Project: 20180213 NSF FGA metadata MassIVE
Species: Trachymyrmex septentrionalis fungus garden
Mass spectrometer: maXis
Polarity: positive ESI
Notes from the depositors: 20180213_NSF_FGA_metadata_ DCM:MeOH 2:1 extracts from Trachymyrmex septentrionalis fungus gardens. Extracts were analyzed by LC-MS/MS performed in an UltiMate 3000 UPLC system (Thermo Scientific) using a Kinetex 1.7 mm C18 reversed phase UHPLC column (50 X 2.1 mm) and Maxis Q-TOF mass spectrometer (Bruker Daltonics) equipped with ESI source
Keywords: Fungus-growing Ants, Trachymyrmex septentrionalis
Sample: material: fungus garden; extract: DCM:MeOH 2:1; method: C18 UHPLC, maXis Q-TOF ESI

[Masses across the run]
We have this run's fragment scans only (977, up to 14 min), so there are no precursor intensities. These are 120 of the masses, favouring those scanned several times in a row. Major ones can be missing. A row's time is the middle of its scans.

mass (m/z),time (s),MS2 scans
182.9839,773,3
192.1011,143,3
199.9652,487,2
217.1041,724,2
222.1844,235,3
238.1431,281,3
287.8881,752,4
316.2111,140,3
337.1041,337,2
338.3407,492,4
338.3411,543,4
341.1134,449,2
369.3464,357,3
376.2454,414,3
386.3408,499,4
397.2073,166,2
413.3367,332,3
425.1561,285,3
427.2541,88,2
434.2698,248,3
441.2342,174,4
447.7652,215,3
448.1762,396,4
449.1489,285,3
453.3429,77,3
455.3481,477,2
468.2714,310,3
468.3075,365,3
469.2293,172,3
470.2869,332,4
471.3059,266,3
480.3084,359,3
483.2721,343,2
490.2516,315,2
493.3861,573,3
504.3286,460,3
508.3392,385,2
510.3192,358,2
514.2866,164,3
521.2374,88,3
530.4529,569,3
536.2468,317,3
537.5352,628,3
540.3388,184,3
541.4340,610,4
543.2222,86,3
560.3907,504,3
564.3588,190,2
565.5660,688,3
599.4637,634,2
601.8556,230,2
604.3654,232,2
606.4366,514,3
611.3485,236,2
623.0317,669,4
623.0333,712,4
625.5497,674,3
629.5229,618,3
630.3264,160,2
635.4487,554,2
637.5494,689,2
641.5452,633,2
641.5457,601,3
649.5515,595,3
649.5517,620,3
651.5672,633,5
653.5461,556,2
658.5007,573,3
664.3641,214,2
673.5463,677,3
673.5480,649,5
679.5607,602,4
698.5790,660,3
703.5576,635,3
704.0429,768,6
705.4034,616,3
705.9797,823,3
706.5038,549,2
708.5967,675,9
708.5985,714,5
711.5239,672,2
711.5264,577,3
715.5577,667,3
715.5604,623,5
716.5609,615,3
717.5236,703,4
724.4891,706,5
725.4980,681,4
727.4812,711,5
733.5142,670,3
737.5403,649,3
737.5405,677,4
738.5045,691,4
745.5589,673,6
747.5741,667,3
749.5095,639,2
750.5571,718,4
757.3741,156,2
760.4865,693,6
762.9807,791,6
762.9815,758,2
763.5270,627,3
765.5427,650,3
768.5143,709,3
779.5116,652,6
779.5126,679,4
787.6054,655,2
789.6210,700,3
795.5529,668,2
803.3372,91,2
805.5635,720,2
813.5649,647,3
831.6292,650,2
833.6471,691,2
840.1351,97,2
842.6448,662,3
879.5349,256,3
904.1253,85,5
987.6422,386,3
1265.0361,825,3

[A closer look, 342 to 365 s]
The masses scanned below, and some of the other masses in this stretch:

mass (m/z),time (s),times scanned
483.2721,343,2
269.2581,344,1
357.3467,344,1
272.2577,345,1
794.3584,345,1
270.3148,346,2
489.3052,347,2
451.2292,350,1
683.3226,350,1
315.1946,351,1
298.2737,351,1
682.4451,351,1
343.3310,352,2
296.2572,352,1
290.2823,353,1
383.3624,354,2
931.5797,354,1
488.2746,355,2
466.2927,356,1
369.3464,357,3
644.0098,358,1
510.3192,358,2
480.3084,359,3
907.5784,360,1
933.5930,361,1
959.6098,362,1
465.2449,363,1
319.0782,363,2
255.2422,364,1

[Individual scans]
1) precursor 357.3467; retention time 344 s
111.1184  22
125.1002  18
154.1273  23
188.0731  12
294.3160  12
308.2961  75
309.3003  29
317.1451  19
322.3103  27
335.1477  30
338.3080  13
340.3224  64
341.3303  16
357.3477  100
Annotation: Best ion formula, uncertain: C21H45N2O2+.

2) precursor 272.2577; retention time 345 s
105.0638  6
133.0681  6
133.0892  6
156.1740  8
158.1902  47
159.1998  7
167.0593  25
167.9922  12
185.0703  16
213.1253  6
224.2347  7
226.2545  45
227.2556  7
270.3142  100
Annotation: C16H34NO2+; most likely C16H33NO2 as [M+H]+. No structure assigned. Much of the strong signal is not assigned to this ion.

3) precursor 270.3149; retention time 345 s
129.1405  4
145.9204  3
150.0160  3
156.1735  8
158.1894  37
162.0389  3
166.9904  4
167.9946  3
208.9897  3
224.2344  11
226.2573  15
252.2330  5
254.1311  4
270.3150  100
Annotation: Composition C18H40N+; not identified further. Likely class: Organonitrogen compounds.
Peak formulas, by exact mass: 156.1735 C10H22N+; 158.1894 C10H24N+; 270.3150 C18H40N+ precursor

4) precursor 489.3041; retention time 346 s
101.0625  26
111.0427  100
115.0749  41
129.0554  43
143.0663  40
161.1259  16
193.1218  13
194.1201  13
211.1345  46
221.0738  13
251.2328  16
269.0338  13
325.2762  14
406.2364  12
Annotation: Best ion formula, uncertain: C25H45O9+.

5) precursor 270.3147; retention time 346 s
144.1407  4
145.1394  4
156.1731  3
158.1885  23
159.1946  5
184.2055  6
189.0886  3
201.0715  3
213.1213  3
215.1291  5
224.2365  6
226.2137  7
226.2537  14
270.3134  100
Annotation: Composition C18H40N+; not identified further.

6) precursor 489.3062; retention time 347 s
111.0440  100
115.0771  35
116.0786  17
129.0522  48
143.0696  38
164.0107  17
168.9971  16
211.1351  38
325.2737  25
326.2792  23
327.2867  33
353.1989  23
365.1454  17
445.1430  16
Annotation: Best ion formula, uncertain: C25H45O9+. Much of the strong signal is not assigned to this ion.

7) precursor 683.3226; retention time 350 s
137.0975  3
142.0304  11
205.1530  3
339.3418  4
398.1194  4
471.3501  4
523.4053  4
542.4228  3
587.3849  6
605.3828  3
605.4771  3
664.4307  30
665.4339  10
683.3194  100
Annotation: Unassigned.

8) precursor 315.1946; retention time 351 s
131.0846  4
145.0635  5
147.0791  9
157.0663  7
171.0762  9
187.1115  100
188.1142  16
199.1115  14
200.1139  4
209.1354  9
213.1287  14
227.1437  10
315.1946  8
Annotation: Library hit: 1,4a-dimethyl-9-oxo-7-propan-2-yl-3,4,10,10a-tetrahydro-2H-phenanthrene-1-carboxylic acid; C20H26O3; [M+H]+; CC(C)c1ccc2c(c1)C(=O)CC1C(C)(C(=O)O)CCCC21C. Stereochemistry is not determined. Compound class: Lipids and lipid-like molecules / Prenol lipids.
Peak formulas, by exact mass: 131.0846 C10H11+; 145.0635 C10H9O+; 147.0791 C10H11O+; 187.1115 C13H15O+; 199.1115 C14H15O+; 213.1287 C15H17O+; 227.1437 C16H19O+; 315.1946 C20H27O3+ precursor

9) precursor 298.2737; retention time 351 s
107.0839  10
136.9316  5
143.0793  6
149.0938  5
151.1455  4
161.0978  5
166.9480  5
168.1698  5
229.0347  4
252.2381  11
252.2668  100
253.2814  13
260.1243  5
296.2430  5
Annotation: C18H36NO2+; most likely C18H35NO2 as [M+H]+. No structure assigned.
Peak formulas, by exact mass: 252.2668 C17H34N+

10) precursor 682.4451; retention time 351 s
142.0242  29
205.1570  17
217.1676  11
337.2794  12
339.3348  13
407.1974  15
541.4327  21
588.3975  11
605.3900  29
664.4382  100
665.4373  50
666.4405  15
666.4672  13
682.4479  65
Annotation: Mass differences fit H2O to 664.4382.

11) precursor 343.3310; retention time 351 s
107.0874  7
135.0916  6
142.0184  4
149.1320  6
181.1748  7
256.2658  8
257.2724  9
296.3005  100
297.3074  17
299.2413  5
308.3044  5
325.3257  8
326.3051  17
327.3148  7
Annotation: Best ion formula, uncertain: C20H43N2O2+. This scan alone may not settle the call. Much of the strong signal is not assigned to this ion.

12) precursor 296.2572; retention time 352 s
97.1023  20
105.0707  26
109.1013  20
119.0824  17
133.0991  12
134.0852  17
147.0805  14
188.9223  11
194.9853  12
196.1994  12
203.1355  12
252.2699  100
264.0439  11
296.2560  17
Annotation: Best ion formula, uncertain: C18H34NO2+.
Peak formulas, by exact mass: 97.1023 C7H13+; 105.0707 C8H9+; 109.1013 C8H13+; 147.0805 C10H11O+; 252.2699 C17H34N+; 296.2560 C18H34NO2+ precursor

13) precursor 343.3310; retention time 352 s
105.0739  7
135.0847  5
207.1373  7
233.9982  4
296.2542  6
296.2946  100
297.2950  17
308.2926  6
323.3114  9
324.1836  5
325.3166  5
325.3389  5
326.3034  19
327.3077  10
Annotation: Best ion formula, uncertain: C20H43N2O2+.
Peak formulas, by exact mass: 296.2946 C19H38NO+; 308.2926 C20H38NO+; 326.3034 C20H40NO2+

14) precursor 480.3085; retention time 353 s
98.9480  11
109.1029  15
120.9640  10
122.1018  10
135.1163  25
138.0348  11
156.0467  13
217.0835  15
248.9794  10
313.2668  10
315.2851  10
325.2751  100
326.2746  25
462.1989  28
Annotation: Best ion formula, uncertain: C23H47NO7P+. Likely class: Glycerophospholipids.
Peak formulas, by exact mass: 135.1163 C10H15+; 217.0835 C6H18O6P+; 325.2751 C20H37O3+

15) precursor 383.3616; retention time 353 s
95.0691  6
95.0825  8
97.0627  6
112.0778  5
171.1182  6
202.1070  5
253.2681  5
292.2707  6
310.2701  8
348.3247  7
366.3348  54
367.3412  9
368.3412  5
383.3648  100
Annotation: Best ion formula, uncertain: C23H47N2O2+.
Peak formulas, by exact mass: 348.3247 C23H42NO+; 366.3348 C23H44NO2+; 383.3648 C23H47N2O2+ precursor

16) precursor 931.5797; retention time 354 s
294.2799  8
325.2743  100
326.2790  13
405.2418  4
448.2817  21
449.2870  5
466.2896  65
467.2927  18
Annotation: Best ion formula, uncertain: C44H89N2O14P2+. Likely class: Glycerophospholipids.
Peak formulas, by exact mass: 294.2799 C19H36NO+

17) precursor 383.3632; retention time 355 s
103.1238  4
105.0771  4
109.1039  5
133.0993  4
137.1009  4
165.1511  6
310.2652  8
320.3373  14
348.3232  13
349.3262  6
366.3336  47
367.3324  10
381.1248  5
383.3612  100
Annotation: Best ion formula, uncertain: C23H47N2O2+.
Peak formulas, by exact mass: 103.1238 C5H15N2+; 348.3232 C23H42NO+; 366.3336 C23H44NO2+; 367.3324 C22H43N2O2+; 383.3612 C23H47N2O2+ precursor

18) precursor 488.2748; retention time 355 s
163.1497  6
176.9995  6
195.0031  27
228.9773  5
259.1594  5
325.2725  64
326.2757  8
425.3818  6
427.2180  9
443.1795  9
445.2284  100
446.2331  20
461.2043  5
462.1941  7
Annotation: C22H44NNaO7P+; most likely C22H44NO7P as [M+Na]+. No structure assigned. Likely class: Glycerophospholipids.
Peak formulas, by exact mass: 195.0031 C3H9NaO6P+; 427.2180 C20H37NaO6P+; 445.2284 C20H39NaO7P+

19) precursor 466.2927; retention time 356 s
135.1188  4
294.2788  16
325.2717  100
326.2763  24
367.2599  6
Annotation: Comes out with scan 18, and together they fit one molecule, C22H44NO7P, as [M+Na]+ there and [M+H]+ here. Level 3: LPE 17:1 | C22H44NO7P | [M+H]+. The chain is known only by its carbons and double bonds.
Peak formulas, by exact mass: 294.2788 C19H36NO+; 325.2717 C20H37O3+; 367.2599 C18H40O5P+

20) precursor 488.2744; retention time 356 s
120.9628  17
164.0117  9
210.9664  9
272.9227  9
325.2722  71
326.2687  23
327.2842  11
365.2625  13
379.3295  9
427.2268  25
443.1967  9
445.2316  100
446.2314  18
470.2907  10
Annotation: Appears at about the same time as scan 19, and the two masses fit one molecule, C22H44NO7P, as [M+H]+ there and [M+Na]+ here. Likely the lipid LPE 17:1 (C22H44NO7P, [M+Na]+).
Peak formulas, by exact mass: 326.2687 C19H36NO3+; 365.2625 C20H38NaO4+; 445.2316 C20H39NaO7P+

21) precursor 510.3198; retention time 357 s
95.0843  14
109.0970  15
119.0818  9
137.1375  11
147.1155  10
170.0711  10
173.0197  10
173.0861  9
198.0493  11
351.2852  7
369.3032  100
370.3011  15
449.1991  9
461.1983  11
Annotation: Best ion formula, uncertain: C24H49NO8P+.

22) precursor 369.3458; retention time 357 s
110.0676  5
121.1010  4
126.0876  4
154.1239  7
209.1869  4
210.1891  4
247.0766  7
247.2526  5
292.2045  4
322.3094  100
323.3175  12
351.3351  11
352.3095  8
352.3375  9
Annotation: Best ion formula, uncertain: C22H45N2O2+. This scan alone may not settle the call.
Peak formulas, by exact mass: 121.1010 C9H13+; 322.3094 C21H40NO+; 351.3351 C22H43N2O+

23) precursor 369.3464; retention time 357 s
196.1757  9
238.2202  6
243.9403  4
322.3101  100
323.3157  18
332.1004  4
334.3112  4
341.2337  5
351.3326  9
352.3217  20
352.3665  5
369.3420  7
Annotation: Composition C22H45N2O2+; not identified further.
Peak formulas, by exact mass: 322.3101 C21H40NO+; 334.3112 C22H40NO+; 352.3217 C22H42NO2+

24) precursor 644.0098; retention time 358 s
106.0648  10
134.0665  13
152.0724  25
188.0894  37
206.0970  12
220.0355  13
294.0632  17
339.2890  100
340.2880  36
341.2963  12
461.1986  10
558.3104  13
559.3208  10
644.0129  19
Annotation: Fragments with one fitting formula: 106.0648 C7H8N+.

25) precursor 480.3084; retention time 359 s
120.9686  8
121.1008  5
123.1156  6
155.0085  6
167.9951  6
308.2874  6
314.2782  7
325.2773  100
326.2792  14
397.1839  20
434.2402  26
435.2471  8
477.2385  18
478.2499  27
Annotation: Best ion formula, uncertain: C23H47NO7P+. Much of the strong signal is not assigned to this ion.

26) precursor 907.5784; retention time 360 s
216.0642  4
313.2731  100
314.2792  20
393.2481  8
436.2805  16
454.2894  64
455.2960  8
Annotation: Composition C42H89N2O14P2+; not identified further. Likely class: Glycerophospholipids.
Peak formulas, by exact mass: 313.2731 C19H37O3+

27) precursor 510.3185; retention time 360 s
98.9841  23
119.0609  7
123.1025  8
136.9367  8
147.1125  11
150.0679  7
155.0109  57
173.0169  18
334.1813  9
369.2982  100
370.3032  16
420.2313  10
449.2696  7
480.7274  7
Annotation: Best ion formula, uncertain: C24H49NO8P+. Likely class: Glycerophospholipids.
Peak formulas, by exact mass: 98.9841 H4O4P+; 155.0109 C3H8O5P+; 369.2982 C22H41O4+

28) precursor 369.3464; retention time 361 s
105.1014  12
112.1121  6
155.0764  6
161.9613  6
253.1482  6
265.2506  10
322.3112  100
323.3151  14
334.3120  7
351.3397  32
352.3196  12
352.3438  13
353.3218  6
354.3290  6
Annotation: Best ion formula, uncertain: C22H45N2O2+.
Peak formulas, by exact mass: 105.1014 C4H13N2O+; 112.1121 C7H14N+; 265.2506 C18H33O+; 322.3112 C21H40NO+; 334.3120 C22H40NO+; 352.3196 C22H42NO2+

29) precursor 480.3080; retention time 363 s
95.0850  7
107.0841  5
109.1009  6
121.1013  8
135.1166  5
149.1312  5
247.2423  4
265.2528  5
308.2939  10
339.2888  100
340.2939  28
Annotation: [M+H]+ of LPE 18:1, C23H46NO7P (rule-based lipid annotation). Double-bond position and branching are not determined.
Peak formulas, by exact mass: 95.0850 C7H11+; 107.0841 C8H11+; 109.1009 C8H13+; 121.1013 C9H13+; 135.1166 C10H15+; 149.1312 C11H17+; 247.2423 C18H31+; 265.2528 C18H33O+; 308.2939 C20H38NO+; 339.2888 C21H39O3+

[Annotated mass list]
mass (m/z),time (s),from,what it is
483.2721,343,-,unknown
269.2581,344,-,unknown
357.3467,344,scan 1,tentatively C21H45N2O2+
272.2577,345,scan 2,probably C16H33NO2 [M+H]+ (the spectrum may be mixed)
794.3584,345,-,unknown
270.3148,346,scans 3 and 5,C18H40N+
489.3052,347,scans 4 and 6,tentatively C25H45O9+
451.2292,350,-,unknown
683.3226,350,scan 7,unknown
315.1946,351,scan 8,"putatively 1,4a-dimethyl-9-oxo-7-propan-2-yl-3,4,10,10a-tetrahydro-2H-phenanthrene-1-carboxylic acid, C20H26O3 [M+H]+"
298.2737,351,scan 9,probably C18H35NO2 [M+H]+
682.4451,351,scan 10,unknown
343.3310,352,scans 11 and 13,tentatively C20H43N2O2+ (the spectrum may be mixed)
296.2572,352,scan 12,tentatively C18H34NO2+
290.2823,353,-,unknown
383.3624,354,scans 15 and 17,tentatively C23H47N2O2+
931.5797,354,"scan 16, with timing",probably [2M+H]+ of the molecule that gives 466.2927 (LPE 17:1)
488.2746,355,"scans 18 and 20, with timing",probably [M+Na]+ of the molecule that gives 466.2927 (LPE 17:1)
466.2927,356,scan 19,"LPE 17:1, C22H44NO7P [M+H]+"
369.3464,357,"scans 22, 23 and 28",tentatively C22H45N2O2+
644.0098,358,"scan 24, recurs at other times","unknown (perhaps background, or a peak's tail)"
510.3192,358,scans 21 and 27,tentatively C24H49NO8P+
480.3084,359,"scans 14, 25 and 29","LPE 18:1, C23H46NO7P [M+H]+"
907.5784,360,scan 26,C42H89N2O14P2+
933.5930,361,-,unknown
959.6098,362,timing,probably [2M+H]+ of the molecule that gives 480.3084 (LPE 18:1)
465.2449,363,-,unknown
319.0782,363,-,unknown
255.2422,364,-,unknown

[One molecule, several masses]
- At 356 s, 3 masses probably come from one molecule, LPE 17:1 (C22H44NO7P): 466.2927 [M+H]+, 488.2746 [M+Na]+ and 931.5797 [2M+H]+.
- At 359 s, 2 masses probably come from one molecule, LPE 18:1 (C23H46NO7P): 480.3084 [M+H]+ and 959.6098 [2M+H]+.